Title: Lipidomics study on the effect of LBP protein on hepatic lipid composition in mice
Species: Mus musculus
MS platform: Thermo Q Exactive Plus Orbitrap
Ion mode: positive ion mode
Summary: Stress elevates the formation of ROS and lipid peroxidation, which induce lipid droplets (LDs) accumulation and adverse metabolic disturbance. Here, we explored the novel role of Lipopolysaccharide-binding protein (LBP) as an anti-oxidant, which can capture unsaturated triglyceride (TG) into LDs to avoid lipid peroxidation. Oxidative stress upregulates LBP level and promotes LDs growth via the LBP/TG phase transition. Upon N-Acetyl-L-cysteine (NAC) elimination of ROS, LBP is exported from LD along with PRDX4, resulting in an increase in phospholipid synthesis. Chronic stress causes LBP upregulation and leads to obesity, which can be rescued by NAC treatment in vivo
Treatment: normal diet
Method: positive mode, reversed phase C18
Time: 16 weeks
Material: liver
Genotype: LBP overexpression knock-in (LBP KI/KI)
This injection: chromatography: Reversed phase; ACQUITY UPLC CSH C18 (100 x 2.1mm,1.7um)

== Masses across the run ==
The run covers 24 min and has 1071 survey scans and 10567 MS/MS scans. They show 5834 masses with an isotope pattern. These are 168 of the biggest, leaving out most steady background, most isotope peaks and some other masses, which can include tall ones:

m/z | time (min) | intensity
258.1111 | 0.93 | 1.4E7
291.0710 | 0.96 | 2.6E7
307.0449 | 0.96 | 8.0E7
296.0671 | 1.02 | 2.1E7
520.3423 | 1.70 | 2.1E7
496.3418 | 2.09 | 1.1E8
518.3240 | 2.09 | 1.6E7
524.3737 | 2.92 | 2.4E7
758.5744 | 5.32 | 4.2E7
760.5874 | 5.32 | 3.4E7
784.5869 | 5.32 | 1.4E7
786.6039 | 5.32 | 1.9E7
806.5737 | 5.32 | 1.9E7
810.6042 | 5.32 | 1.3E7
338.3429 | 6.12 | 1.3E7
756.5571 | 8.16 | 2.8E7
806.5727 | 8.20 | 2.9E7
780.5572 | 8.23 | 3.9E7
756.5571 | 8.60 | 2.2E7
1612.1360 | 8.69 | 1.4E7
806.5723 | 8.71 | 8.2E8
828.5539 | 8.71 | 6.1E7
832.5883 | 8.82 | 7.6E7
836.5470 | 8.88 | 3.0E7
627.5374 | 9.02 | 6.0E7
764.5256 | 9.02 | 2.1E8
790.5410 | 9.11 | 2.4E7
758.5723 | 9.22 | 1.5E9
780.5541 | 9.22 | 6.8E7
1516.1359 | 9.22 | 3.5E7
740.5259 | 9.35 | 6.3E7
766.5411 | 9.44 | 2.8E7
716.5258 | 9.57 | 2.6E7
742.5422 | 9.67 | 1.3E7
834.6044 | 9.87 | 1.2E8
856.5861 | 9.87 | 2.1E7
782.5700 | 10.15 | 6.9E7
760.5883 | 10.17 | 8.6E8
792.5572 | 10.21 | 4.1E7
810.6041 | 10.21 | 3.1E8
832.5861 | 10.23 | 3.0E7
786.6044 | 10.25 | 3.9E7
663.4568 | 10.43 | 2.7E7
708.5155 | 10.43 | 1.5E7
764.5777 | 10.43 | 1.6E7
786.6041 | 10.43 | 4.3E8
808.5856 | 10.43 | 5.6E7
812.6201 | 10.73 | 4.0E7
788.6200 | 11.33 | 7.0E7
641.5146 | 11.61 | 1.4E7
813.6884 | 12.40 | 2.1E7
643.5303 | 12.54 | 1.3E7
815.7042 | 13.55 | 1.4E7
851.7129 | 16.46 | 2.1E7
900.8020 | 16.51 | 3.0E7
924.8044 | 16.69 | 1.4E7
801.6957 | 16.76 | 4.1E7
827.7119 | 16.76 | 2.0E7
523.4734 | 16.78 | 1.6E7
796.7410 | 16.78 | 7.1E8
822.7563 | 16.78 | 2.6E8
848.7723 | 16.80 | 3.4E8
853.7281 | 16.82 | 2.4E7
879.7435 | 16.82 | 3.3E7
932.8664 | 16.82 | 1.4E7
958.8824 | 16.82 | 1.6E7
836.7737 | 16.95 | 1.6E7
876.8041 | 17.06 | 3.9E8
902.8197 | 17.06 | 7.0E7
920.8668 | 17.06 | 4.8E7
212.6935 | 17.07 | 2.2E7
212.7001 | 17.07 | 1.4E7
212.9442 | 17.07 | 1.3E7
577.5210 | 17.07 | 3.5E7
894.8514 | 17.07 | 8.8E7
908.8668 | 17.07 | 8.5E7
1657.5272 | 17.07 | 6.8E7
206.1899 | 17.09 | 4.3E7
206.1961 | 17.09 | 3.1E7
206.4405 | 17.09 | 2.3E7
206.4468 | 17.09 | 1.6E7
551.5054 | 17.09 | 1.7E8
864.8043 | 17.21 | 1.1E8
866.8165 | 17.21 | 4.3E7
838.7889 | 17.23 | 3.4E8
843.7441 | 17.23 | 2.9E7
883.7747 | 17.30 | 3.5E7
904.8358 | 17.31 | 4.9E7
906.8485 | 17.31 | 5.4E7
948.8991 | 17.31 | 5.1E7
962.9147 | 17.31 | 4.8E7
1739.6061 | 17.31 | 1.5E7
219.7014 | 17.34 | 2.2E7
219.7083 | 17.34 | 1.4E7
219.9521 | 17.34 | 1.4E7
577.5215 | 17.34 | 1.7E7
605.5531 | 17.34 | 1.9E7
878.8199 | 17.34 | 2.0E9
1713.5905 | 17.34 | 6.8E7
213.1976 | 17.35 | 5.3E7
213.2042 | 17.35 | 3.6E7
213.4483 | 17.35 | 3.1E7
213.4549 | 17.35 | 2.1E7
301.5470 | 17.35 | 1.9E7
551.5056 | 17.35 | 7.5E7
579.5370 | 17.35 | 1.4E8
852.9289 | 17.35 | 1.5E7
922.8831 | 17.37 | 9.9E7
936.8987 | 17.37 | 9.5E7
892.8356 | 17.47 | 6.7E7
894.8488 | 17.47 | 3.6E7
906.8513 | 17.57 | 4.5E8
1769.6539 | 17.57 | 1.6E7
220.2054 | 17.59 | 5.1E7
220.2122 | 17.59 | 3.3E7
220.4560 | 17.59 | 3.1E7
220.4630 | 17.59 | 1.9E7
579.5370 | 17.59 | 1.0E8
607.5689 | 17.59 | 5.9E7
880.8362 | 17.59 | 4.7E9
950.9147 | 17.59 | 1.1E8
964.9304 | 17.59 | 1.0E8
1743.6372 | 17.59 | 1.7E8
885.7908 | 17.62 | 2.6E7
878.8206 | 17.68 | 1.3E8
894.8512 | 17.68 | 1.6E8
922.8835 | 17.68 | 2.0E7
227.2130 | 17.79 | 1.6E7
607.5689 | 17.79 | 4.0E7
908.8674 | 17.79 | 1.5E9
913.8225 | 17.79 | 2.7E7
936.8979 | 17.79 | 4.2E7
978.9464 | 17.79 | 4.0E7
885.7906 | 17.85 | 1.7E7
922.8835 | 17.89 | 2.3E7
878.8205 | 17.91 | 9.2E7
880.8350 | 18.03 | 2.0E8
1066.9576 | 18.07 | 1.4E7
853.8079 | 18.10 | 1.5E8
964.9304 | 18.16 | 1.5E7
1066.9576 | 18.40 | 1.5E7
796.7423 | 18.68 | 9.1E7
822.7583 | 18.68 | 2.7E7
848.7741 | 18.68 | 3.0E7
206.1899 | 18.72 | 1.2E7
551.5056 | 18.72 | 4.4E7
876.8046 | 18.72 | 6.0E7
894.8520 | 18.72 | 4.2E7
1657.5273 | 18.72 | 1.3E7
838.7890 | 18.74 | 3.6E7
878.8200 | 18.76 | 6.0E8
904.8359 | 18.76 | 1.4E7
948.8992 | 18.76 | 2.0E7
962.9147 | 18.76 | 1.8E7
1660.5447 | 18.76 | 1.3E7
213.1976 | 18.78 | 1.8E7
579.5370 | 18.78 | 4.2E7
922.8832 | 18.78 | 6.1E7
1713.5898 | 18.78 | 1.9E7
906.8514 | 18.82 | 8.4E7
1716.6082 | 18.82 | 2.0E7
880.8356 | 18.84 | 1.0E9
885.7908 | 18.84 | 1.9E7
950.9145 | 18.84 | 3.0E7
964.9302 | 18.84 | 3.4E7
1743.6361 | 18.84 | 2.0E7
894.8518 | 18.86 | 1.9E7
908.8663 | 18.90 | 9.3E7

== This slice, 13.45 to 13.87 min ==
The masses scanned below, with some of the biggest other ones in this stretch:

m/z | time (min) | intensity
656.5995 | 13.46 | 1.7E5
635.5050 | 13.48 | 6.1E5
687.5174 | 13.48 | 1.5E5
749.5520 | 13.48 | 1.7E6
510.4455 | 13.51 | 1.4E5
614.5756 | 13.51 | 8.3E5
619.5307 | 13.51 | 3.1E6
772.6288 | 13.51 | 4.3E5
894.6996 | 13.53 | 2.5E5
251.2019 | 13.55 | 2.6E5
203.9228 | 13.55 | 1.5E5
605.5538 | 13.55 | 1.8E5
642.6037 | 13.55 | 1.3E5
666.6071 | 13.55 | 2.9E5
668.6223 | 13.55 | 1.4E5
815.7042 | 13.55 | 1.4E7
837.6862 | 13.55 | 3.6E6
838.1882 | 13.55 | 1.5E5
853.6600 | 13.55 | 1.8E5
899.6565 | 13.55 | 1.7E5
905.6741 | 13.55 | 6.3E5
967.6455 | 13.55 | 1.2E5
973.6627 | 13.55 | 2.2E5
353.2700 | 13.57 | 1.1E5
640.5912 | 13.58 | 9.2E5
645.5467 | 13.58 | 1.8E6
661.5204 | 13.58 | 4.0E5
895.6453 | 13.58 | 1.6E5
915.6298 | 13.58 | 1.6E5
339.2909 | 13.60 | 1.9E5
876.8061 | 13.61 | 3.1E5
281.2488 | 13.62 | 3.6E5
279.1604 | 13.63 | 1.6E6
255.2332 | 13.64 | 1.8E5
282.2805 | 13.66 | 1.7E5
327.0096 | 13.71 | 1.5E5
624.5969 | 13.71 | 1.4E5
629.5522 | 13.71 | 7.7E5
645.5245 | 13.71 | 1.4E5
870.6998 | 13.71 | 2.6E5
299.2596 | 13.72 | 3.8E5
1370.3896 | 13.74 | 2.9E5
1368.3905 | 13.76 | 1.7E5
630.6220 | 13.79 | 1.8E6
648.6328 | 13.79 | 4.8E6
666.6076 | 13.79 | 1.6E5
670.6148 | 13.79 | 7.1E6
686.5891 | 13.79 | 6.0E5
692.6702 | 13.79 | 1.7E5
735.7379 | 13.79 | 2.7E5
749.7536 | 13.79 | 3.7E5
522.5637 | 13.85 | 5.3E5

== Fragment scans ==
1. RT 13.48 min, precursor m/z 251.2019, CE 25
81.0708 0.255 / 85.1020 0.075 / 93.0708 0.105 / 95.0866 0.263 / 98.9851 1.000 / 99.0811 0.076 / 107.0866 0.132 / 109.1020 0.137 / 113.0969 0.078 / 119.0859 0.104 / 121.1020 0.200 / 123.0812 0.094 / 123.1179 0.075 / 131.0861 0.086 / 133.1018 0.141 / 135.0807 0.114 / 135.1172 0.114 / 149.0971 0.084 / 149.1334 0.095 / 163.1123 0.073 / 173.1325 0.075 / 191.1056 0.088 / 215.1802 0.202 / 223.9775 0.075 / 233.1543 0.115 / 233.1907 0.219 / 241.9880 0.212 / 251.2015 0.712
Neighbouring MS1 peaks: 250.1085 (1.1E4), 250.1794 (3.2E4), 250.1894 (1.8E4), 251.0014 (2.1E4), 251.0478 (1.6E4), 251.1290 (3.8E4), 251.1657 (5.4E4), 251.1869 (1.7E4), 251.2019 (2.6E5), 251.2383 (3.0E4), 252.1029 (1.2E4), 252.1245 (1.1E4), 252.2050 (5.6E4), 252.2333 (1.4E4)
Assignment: Ion formula C16H27O2+; adduct and structure open.

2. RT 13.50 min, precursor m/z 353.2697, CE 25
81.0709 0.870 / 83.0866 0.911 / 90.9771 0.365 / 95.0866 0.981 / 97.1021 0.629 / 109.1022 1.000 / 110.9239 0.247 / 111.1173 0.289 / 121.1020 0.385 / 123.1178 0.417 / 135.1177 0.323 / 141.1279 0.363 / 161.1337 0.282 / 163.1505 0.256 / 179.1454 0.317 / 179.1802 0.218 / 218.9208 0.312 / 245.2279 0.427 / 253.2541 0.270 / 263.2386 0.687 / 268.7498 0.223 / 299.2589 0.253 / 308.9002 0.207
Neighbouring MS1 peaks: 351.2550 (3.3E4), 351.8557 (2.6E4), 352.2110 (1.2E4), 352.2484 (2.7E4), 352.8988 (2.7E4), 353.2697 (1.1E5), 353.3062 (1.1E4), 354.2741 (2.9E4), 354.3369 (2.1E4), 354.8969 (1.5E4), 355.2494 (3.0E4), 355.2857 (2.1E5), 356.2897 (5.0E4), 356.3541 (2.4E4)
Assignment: Tentative composition C21H37O4+. Estimated probability 0.56.
Annotated peaks:
  81.0709 C6H9+
  83.0866 C6H11+
  95.0866 C7H11+
  97.1021 C7H13+
  109.1022 C8H13+
  111.1173 C8H15+
  121.1020 C9H13+
  123.1178 C9H15+
  135.1177 C10H15+
  141.1279 C9H17O+
  161.1337 C12H17+
  163.1505 C12H19+
  179.1454 C12H19O+
  179.1802 C13H23+
  245.2279 C18H29+
  253.2541 C17H33O+
  263.2386 C18H31O+ (C3H6O3 lost)

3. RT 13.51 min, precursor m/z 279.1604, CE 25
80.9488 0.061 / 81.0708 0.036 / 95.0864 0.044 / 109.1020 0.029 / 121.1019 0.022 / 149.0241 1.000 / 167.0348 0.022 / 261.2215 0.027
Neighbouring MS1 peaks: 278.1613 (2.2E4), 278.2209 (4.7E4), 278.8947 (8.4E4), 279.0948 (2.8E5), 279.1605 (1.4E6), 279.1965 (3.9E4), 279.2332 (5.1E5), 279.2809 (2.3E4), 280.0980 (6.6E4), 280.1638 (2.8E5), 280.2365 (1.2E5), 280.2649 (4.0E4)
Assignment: Likely formula C16H22O4 ([M+H]+, ion C16H23O4+). Estimated probability 0.95. Likely class: Benzene and substituted derivatives.
Annotated peaks:
  95.0864 C7H11+
  149.0241 C8H5O3+

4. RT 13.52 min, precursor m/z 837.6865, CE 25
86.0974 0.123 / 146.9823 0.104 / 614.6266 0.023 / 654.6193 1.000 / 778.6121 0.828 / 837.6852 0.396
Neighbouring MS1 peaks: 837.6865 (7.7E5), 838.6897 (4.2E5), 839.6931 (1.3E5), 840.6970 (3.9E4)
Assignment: Probably SM 42:1;O2, C47H95N2O6P, as [M+Na]+. Estimated probability 0.84.
Annotated peaks:
  86.0974 C5H12N+
  654.6193 C42H81NNaO2+
  837.6852 precursor

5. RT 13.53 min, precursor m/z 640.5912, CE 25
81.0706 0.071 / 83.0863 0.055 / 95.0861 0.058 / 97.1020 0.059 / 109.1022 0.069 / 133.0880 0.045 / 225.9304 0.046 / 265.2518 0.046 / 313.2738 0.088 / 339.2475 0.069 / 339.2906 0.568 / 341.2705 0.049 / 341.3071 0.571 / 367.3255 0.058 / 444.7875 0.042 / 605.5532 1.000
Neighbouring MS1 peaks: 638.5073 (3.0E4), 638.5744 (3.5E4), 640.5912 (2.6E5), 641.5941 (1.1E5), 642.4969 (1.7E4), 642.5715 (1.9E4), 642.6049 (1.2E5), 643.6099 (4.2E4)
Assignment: diacylglycerol; DG 18:0_18:1; C39H74O5; [M+NH4]+. Chain lengths come from the fragments; sn-positions and double-bond positions are open.
Annotated peaks:
  81.0706 C6H9+
  83.0863 C6H11+
  95.0861 C7H11+
  97.1020 C7H13+
  109.1022 C8H13+
  341.2705 C20H37O4+
  341.3071 C21H41O3+

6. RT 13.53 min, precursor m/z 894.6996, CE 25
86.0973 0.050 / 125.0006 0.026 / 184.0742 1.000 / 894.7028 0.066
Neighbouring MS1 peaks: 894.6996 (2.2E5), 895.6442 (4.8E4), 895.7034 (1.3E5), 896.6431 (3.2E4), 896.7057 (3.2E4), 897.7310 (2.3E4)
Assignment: Likely formula C52H96NO8P ([M+H]+, ion C52H97NO8P+). Estimated probability 0.99. Likely class: Glycerophospholipids.
Annotated peaks:
  86.0973 C5H12N+
  184.0742 C5H15NO4P+
  894.7028 precursor

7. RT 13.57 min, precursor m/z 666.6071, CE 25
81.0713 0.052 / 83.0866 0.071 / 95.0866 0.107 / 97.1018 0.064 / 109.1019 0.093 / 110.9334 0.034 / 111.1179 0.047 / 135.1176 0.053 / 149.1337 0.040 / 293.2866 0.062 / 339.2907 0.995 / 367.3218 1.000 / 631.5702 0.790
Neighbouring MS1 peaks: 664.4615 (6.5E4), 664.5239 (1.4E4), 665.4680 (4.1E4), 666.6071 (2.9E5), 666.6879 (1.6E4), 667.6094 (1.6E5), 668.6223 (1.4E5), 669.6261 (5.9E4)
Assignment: diacylglycerol; DG 18:1_20:1; C41H76O5; [M+NH4]+. Double-bond positions are not determined.
Annotated peaks:
  81.0713 C6H9+
  83.0866 C6H11+
  95.0866 C7H11+
  97.1018 C7H13+
  109.1019 C8H13+
  111.1179 C8H15+
  135.1176 C10H15+
  149.1337 C11H17+
  293.2866 C20H37O+
  631.5702 C41H75O4+ (H2O + NH3 lost)

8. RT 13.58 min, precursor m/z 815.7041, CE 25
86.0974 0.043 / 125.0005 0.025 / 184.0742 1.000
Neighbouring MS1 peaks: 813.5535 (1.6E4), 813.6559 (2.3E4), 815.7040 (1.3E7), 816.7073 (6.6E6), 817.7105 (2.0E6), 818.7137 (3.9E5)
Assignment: Appears at about the same time as scan 4, and the two masses fit one molecule, C47H95N2O6P, as [M+Na]+ there and [M+H]+ here. Lipid SM 42:1;O2 (C47H95N2O6P, [M+H]+); chains and positions are not fixed. Estimated probability 0.92.
Annotated peaks:
  86.0974 C5H12N+
  184.0742 C5H15NO4P+

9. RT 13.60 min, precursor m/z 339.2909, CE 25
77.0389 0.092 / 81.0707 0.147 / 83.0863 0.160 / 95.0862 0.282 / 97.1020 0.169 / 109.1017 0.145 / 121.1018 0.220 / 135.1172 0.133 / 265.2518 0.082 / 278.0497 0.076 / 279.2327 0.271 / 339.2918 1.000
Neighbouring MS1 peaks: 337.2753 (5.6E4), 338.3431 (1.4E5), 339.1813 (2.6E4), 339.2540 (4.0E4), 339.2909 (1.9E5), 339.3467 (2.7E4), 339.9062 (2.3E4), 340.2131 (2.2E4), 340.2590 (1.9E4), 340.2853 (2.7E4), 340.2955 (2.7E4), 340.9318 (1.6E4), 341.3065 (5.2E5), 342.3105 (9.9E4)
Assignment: Ion formula C21H39O3+; adduct and structure open. Estimated probability 1.00.
Annotated peaks:
  77.0389 C6H5+
  81.0707 C6H9+
  83.0863 C6H11+
  95.0862 C7H11+
  97.1020 C7H13+
  109.1017 C8H13+
  121.1018 C9H13+
  135.1172 C10H15+
  339.2918 precursor

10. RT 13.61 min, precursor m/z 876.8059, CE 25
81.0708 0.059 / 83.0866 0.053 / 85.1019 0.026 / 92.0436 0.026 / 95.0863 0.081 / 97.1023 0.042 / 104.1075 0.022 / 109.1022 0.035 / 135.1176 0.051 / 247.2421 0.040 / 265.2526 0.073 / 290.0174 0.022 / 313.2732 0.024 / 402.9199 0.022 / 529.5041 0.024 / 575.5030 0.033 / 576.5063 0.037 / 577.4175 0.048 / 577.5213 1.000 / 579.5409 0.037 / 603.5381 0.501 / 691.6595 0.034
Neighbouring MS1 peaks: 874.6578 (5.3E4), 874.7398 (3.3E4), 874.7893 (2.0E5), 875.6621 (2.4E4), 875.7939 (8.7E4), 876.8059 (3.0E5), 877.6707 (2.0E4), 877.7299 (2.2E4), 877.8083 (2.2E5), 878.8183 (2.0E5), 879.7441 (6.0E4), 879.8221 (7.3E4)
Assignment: Level 3: TG 52:2 | C55H102O6 | [M+NH4]+.
Annotated peaks:
  81.0708 C6H9+
  83.0866 C6H11+
  95.0863 C7H11+
  97.1023 C7H13+
  135.1176 C10H15+
  603.5381 C39H71O4+

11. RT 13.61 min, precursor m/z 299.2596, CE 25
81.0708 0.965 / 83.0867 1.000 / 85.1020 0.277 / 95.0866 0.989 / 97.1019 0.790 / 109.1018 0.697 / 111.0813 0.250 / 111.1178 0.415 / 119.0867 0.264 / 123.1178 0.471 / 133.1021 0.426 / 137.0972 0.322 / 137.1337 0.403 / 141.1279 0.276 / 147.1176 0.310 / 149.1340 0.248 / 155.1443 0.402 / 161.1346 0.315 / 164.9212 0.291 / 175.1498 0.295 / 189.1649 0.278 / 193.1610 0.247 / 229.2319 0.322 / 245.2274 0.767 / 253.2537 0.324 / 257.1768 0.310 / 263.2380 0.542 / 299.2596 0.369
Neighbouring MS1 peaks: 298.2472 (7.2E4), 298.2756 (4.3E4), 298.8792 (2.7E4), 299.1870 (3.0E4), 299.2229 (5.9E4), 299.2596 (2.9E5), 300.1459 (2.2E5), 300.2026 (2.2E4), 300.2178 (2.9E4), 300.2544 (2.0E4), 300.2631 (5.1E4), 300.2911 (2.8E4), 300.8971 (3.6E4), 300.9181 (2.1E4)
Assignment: Ion formula C18H35O3+; adduct and structure open. Estimated probability 1.00.
Annotated peaks:
  81.0708 C6H9+
  83.0867 C6H11+
  85.1020 C6H13+
  95.0866 C7H11+
  97.1019 C7H13+
  109.1018 C8H13+
  111.0813 C7H11O+
  111.1178 C8H15+
  119.0867 C9H11+
  123.1178 C9H15+
  133.1021 C10H13+
  137.0972 C9H13O+
  137.1337 C10H17+
  141.1279 C9H17O+
  147.1176 C11H15+
  149.1340 C11H17+
  155.1443 C10H19O+
  161.1346 C12H17+
  299.2596 precursor

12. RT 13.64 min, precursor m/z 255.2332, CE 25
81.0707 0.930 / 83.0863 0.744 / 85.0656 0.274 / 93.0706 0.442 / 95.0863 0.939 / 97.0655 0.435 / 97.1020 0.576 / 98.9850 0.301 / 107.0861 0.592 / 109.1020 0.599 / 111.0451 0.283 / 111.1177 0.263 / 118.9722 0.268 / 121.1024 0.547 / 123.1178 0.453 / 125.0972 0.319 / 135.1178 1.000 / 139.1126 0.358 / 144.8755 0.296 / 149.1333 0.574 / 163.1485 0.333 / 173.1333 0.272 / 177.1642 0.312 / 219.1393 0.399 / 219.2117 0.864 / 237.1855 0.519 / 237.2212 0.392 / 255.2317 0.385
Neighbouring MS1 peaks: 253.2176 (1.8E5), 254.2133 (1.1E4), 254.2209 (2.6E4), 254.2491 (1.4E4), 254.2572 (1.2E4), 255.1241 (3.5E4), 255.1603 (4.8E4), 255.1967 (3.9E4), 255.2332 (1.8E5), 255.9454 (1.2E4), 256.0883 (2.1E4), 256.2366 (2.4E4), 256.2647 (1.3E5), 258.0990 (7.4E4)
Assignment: Ion formula C16H31O2+; adduct and structure open. Estimated probability 1.00.
Annotated peaks:
  81.0707 C6H9+
  83.0863 C6H11+
  85.0656 C5H9O+
  93.0706 C7H9+
  95.0863 C7H11+
  97.0655 C6H9O+
  97.1020 C7H13+
  107.0861 C8H11+
  109.1020 C8H13+
  111.1177 C8H15+
  121.1024 C9H13+
  123.1178 C9H15+
  125.0972 C8H13O+
  135.1178 C10H15+
  139.1126 C9H15O+
  219.2117 C16H27+ (2 H2O lost)
  255.2317 precursor

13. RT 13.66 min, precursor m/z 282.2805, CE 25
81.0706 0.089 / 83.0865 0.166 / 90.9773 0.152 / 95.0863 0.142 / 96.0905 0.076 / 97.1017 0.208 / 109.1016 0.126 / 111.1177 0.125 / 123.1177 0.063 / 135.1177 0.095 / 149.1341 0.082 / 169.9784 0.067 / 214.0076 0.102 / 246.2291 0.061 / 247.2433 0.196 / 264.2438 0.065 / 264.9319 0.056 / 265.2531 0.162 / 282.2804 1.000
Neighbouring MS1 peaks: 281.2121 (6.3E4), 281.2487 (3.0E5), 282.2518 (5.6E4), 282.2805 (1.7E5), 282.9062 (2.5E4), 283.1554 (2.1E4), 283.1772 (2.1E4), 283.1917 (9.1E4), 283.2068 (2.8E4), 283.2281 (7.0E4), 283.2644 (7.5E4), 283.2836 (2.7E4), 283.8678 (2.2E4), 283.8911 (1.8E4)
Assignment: Ion formula C18H36NO+; adduct and structure open. Estimated probability 1.00. Likely class: Fatty Acyls.
Annotated peaks:
  81.0706 C6H9+
  83.0865 C6H11+
  95.0863 C7H11+
  97.1017 C7H13+
  109.1016 C8H13+
  111.1177 C8H15+
  123.1177 C9H15+
  135.1177 C10H15+
  149.1341 C11H17+
  247.2433 C18H31+ (H2O + NH3 lost)
  282.2804 precursor

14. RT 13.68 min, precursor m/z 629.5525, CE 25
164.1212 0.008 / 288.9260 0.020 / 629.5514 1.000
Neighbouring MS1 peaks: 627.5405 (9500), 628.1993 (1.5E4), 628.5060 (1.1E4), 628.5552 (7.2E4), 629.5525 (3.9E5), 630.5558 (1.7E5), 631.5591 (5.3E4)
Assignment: Ion formula C39H74NaO4+; adduct and structure open. This ion alone may not settle the call.

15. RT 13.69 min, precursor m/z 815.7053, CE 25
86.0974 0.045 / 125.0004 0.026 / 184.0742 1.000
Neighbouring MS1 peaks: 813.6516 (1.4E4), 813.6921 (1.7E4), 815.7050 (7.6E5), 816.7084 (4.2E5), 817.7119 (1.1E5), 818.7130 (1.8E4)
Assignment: Appears at about the same time as scan 4, and the two masses fit one molecule, C47H95N2O6P, as [M+Na]+ there and [M+H]+ here. Lipid SM 42:1;O2 (C47H95N2O6P, [M+H]+); chains and positions are not fixed. Estimated probability 0.92.
Annotated peaks:
  86.0974 C5H12N+
  184.0742 C5H15NO4P+

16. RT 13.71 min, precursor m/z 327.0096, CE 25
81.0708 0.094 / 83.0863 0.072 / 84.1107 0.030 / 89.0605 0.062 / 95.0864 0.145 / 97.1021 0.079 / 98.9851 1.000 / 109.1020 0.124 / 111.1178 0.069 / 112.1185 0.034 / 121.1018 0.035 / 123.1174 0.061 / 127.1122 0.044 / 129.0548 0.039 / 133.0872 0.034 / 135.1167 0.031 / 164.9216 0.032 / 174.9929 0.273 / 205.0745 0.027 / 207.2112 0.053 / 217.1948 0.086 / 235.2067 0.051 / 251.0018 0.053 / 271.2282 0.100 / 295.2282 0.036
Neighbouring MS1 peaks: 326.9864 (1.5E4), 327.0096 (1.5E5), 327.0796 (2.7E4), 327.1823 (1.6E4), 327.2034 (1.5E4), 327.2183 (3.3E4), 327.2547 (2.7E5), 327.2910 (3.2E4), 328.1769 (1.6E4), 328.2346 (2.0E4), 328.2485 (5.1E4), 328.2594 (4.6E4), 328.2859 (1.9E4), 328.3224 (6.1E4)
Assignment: Ion formula C9H19Cl3O4P+; adduct and structure open. Estimated probability 0.98. Likely class: Organic phosphoric acids and derivatives.
Annotated peaks:
  81.0708 C6H9+
  83.0863 C6H11+
  95.0864 C7H11+
  97.1021 C7H13+
  109.1020 C8H13+
  111.1178 C8H15+
  123.1174 C9H15+
  127.1122 C8H15O+

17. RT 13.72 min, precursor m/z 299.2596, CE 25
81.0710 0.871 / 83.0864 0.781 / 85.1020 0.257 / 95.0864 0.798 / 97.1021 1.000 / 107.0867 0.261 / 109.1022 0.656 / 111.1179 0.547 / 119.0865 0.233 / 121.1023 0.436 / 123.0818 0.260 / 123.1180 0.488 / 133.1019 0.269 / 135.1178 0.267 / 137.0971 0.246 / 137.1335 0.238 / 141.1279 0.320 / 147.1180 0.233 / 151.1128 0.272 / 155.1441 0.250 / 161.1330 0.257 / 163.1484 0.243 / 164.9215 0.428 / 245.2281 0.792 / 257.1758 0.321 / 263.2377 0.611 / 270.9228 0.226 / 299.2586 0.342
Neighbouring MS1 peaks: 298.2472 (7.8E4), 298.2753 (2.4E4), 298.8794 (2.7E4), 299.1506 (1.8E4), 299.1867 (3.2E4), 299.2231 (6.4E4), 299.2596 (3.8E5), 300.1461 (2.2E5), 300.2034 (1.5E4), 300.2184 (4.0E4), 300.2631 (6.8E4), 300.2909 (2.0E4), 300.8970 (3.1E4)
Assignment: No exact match. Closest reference: FA 18:2 ([M+H]+ 281.2475), shifted by +18.0106 (+H2O). 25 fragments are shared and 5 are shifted. That gives C18H35O3+. The formula is firmer than the structure.
Annotated peaks:
  81.0710 C6H9+
  83.0864 C6H11+
  85.1020 C6H13+
  95.0864 C7H11+
  97.1021 C7H13+
  107.0867 C8H11+
  109.1022 C8H13+
  111.1179 C8H15+
  119.0865 C9H11+
  121.1023 C9H13+
  123.0818 C8H11O+
  123.1180 C9H15+
  133.1019 C10H13+
  135.1178 C10H15+
  137.0971 C9H13O+
  137.1335 C10H17+
  141.1279 C9H17O+
  147.1180 C11H15+
  151.1128 C10H15O+
  155.1441 C10H19O+
  161.1330 C12H17+
  245.2281 C18H29+ (3 H2O lost)
  299.2586 precursor

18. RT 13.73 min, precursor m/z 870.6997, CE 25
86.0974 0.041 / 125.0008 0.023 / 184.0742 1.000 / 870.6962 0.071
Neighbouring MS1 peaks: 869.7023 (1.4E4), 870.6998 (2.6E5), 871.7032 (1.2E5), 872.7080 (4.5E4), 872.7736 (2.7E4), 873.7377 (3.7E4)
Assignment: [M+H]+ of PC 42:2, C50H96NO8P (rule-based lipid annotation). Only the total of carbons and double bonds is known.
Annotated peaks:
  86.0974 C5H12N+
  184.0742 C5H15NO4P+
  870.6962 precursor

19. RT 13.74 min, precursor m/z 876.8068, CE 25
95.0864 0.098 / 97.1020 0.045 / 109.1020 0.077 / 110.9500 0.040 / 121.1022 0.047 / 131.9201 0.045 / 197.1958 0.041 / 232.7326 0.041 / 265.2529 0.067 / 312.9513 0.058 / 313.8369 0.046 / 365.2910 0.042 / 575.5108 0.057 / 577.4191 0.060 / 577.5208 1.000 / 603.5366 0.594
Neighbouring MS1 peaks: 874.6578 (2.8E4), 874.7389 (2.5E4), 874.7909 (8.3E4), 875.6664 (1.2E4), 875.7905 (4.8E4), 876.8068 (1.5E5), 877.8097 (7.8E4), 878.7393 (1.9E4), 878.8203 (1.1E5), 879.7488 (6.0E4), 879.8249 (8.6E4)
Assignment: [M+NH4]+ of TG 52:2, C55H102O6 (rule-based lipid annotation). Only the total of carbons and double bonds is known.
Annotated peaks:
  95.0864 C7H11+
  97.1020 C7H13+
  109.1020 C8H13+
  121.1022 C9H13+

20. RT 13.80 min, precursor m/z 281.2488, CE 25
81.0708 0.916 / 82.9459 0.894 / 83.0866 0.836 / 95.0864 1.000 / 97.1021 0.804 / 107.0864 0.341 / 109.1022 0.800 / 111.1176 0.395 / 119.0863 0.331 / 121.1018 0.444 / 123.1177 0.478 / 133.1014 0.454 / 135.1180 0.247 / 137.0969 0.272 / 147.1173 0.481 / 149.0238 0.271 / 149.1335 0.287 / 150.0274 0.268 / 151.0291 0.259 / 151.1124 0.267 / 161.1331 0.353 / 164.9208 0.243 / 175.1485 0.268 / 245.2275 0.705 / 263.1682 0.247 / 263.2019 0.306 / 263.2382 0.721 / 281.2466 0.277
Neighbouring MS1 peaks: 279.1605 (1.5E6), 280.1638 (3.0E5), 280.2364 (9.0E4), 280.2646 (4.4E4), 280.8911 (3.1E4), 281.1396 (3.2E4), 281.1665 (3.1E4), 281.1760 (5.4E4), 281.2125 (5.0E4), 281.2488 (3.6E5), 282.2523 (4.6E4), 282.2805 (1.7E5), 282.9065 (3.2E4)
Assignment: Ion formula C18H33O2+; adduct and structure open. Estimated probability 1.00.
Annotated peaks:
  81.0708 C6H9+
  83.0866 C6H11+
  95.0864 C7H11+
  97.1021 C7H13+
  107.0864 C8H11+
  109.1022 C8H13+
  111.1176 C8H15+
  119.0863 C9H11+
  121.1018 C9H13+
  123.1177 C9H15+
  133.1014 C10H13+
  135.1180 C10H15+
  137.0969 C9H13O+
  147.1173 C11H15+
  149.1335 C11H17+
  151.1124 C10H15O+
  245.2275 C18H29+ (2 H2O lost)
  263.2382 C18H31O+ (H2O lost)
  281.2466 precursor

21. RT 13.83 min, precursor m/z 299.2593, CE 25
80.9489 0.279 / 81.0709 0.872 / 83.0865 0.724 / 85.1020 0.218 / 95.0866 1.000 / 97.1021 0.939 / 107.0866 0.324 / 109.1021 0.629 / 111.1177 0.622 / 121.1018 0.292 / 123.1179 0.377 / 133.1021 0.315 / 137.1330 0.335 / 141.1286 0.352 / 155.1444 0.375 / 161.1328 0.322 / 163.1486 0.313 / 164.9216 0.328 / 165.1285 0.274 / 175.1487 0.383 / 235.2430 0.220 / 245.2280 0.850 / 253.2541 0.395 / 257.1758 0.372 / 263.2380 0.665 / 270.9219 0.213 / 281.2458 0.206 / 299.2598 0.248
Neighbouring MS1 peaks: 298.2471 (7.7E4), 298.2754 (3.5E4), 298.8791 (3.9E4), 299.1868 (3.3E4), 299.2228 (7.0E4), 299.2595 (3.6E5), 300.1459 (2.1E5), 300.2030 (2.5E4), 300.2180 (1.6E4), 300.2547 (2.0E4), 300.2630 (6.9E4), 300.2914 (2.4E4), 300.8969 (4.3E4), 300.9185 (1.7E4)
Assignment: Ion formula C18H35O3+; adduct and structure open. Estimated probability 1.00.
Annotated peaks:
  81.0709 C6H9+
  83.0865 C6H11+
  85.1020 C6H13+
  95.0866 C7H11+
  97.1021 C7H13+
  107.0866 C8H11+
  109.1021 C8H13+
  111.1177 C8H15+
  121.1018 C9H13+
  123.1179 C9H15+
  133.1021 C10H13+
  137.1330 C10H17+
  141.1286 C9H17O+
  155.1444 C10H19O+
  163.1486 C12H19+
  245.2280 C18H29+ (3 H2O lost)
  253.2541 C17H33O+ (CH2O2 lost)
  299.2598 precursor

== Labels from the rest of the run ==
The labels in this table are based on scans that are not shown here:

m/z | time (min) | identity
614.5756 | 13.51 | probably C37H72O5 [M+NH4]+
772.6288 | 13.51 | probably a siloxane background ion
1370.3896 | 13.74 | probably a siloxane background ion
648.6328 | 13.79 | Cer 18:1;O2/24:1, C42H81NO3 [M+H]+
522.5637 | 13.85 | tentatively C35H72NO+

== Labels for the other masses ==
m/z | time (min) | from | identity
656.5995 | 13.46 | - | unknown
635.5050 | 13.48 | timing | probably [M+K]+ of the molecule that gives 614.5756 (C37H72O5)
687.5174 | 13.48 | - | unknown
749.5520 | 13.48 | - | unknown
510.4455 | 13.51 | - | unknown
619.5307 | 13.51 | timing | probably [M+Na]+ of the molecule that gives 614.5756 (C37H72O5)
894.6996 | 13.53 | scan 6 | probably C52H96NO8P [M+H]+
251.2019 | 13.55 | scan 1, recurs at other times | probably C16H27O2+ (perhaps background, or a peak's tail)
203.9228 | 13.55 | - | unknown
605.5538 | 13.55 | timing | probably [M+H-H2O]+ of the molecule that gives 640.5912 (DG 18:0_18:1)
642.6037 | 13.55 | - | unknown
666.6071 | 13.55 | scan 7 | DG 18:1_20:1, C41H76O5 [M+NH4]+
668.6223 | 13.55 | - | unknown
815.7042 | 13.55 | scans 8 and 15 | SM 42:1;O2, C47H95N2O6P [M+H]+
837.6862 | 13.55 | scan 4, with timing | probably [M+Na]+ of the molecule that gives 815.7042 (SM 42:1;O2)
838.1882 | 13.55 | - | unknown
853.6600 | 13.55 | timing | probably [M+K]+ of the molecule that gives 815.7042 (SM 42:1;O2)
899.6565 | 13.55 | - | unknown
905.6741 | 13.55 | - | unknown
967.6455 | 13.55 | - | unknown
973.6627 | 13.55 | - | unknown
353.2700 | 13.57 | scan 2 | tentatively C21H37O4+
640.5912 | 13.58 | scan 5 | DG 18:0_18:1, C39H74O5 [M+NH4]+
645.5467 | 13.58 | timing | probably [M+Na]+ of the molecule that gives 640.5912 (DG 18:0_18:1)
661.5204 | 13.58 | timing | probably [M+K]+ of the molecule that gives 640.5912 (DG 18:0_18:1)
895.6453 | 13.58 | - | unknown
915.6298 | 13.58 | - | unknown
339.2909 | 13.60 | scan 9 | C21H39O3+
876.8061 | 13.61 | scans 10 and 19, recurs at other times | TG 52:2, C55H102O6 [M+NH4]+ (perhaps background, or a peak's tail)
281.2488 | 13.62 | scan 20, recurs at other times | C18H33O2+ (perhaps background, or a peak's tail)
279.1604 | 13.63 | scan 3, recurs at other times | probably C16H22O4 [M+H]+ (perhaps background, or a peak's tail)
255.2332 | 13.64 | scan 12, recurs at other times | C16H31O2+ (perhaps background, or a peak's tail)
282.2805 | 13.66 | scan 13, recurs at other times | C18H36NO+ (perhaps background, or a peak's tail)
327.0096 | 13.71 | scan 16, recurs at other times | C9H19Cl3O4P+ (perhaps background, or a peak's tail)
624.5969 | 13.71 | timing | probably [M+NH4]+ of the molecule that gives 629.5522 (C39H74O4)
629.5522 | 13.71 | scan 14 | probably C39H74NaO4+, which with 624.5969 and 645.5245 fits [M+Na]+ of C39H74O4
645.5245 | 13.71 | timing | probably [M+K]+ of the molecule that gives 629.5522 (C39H74O4)
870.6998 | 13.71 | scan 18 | PC 42:2, C50H96NO8P [M+H]+
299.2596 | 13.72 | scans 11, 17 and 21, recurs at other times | C18H35O3+ (perhaps background, or a peak's tail)
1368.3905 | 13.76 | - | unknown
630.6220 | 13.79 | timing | probably [M+H-H2O]+ of the molecule that gives 648.6328 (Cer 18:1;O2/24:1)
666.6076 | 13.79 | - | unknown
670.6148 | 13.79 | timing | probably [M+Na]+ of the molecule that gives 648.6328 (Cer 18:1;O2/24:1)
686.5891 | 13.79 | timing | probably [M+K]+ of the molecule that gives 648.6328 (Cer 18:1;O2/24:1)
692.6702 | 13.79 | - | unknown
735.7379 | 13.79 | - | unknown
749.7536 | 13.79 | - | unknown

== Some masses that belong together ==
- At 13.51 min, 3 masses probably come from one molecule, C37H72O5: 614.5756 [M+NH4]+, 619.5307 [M+Na]+ and 635.5050 [M+K]+.
- At 13.55 min, 3 masses probably come from one molecule, SM 42:1;O2 (C47H95N2O6P): 815.7042 [M+H]+, 837.6862 [M+Na]+ and 853.6600 [M+K]+.
- At 13.58 min, 4 masses probably come from one molecule, DG 18:0_18:1 (C39H74O5): 640.5912 [M+NH4]+, 645.5467 [M+Na]+, 661.5204 [M+K]+ and 605.5538 [M+H-H2O]+.
- At 13.71 min, 3 masses probably come from one molecule, C39H74O4: 629.5522 [M+Na]+, 624.5969 [M+NH4]+ and 645.5245 [M+K]+.
- At 13.79 min, 4 masses probably come from one molecule, Cer 18:1;O2/24:1 (C42H81NO3): 648.6328 [M+H]+, 670.6148 [M+Na]+, 686.5891 [M+K]+ and 630.6220 [M+H-H2O]+.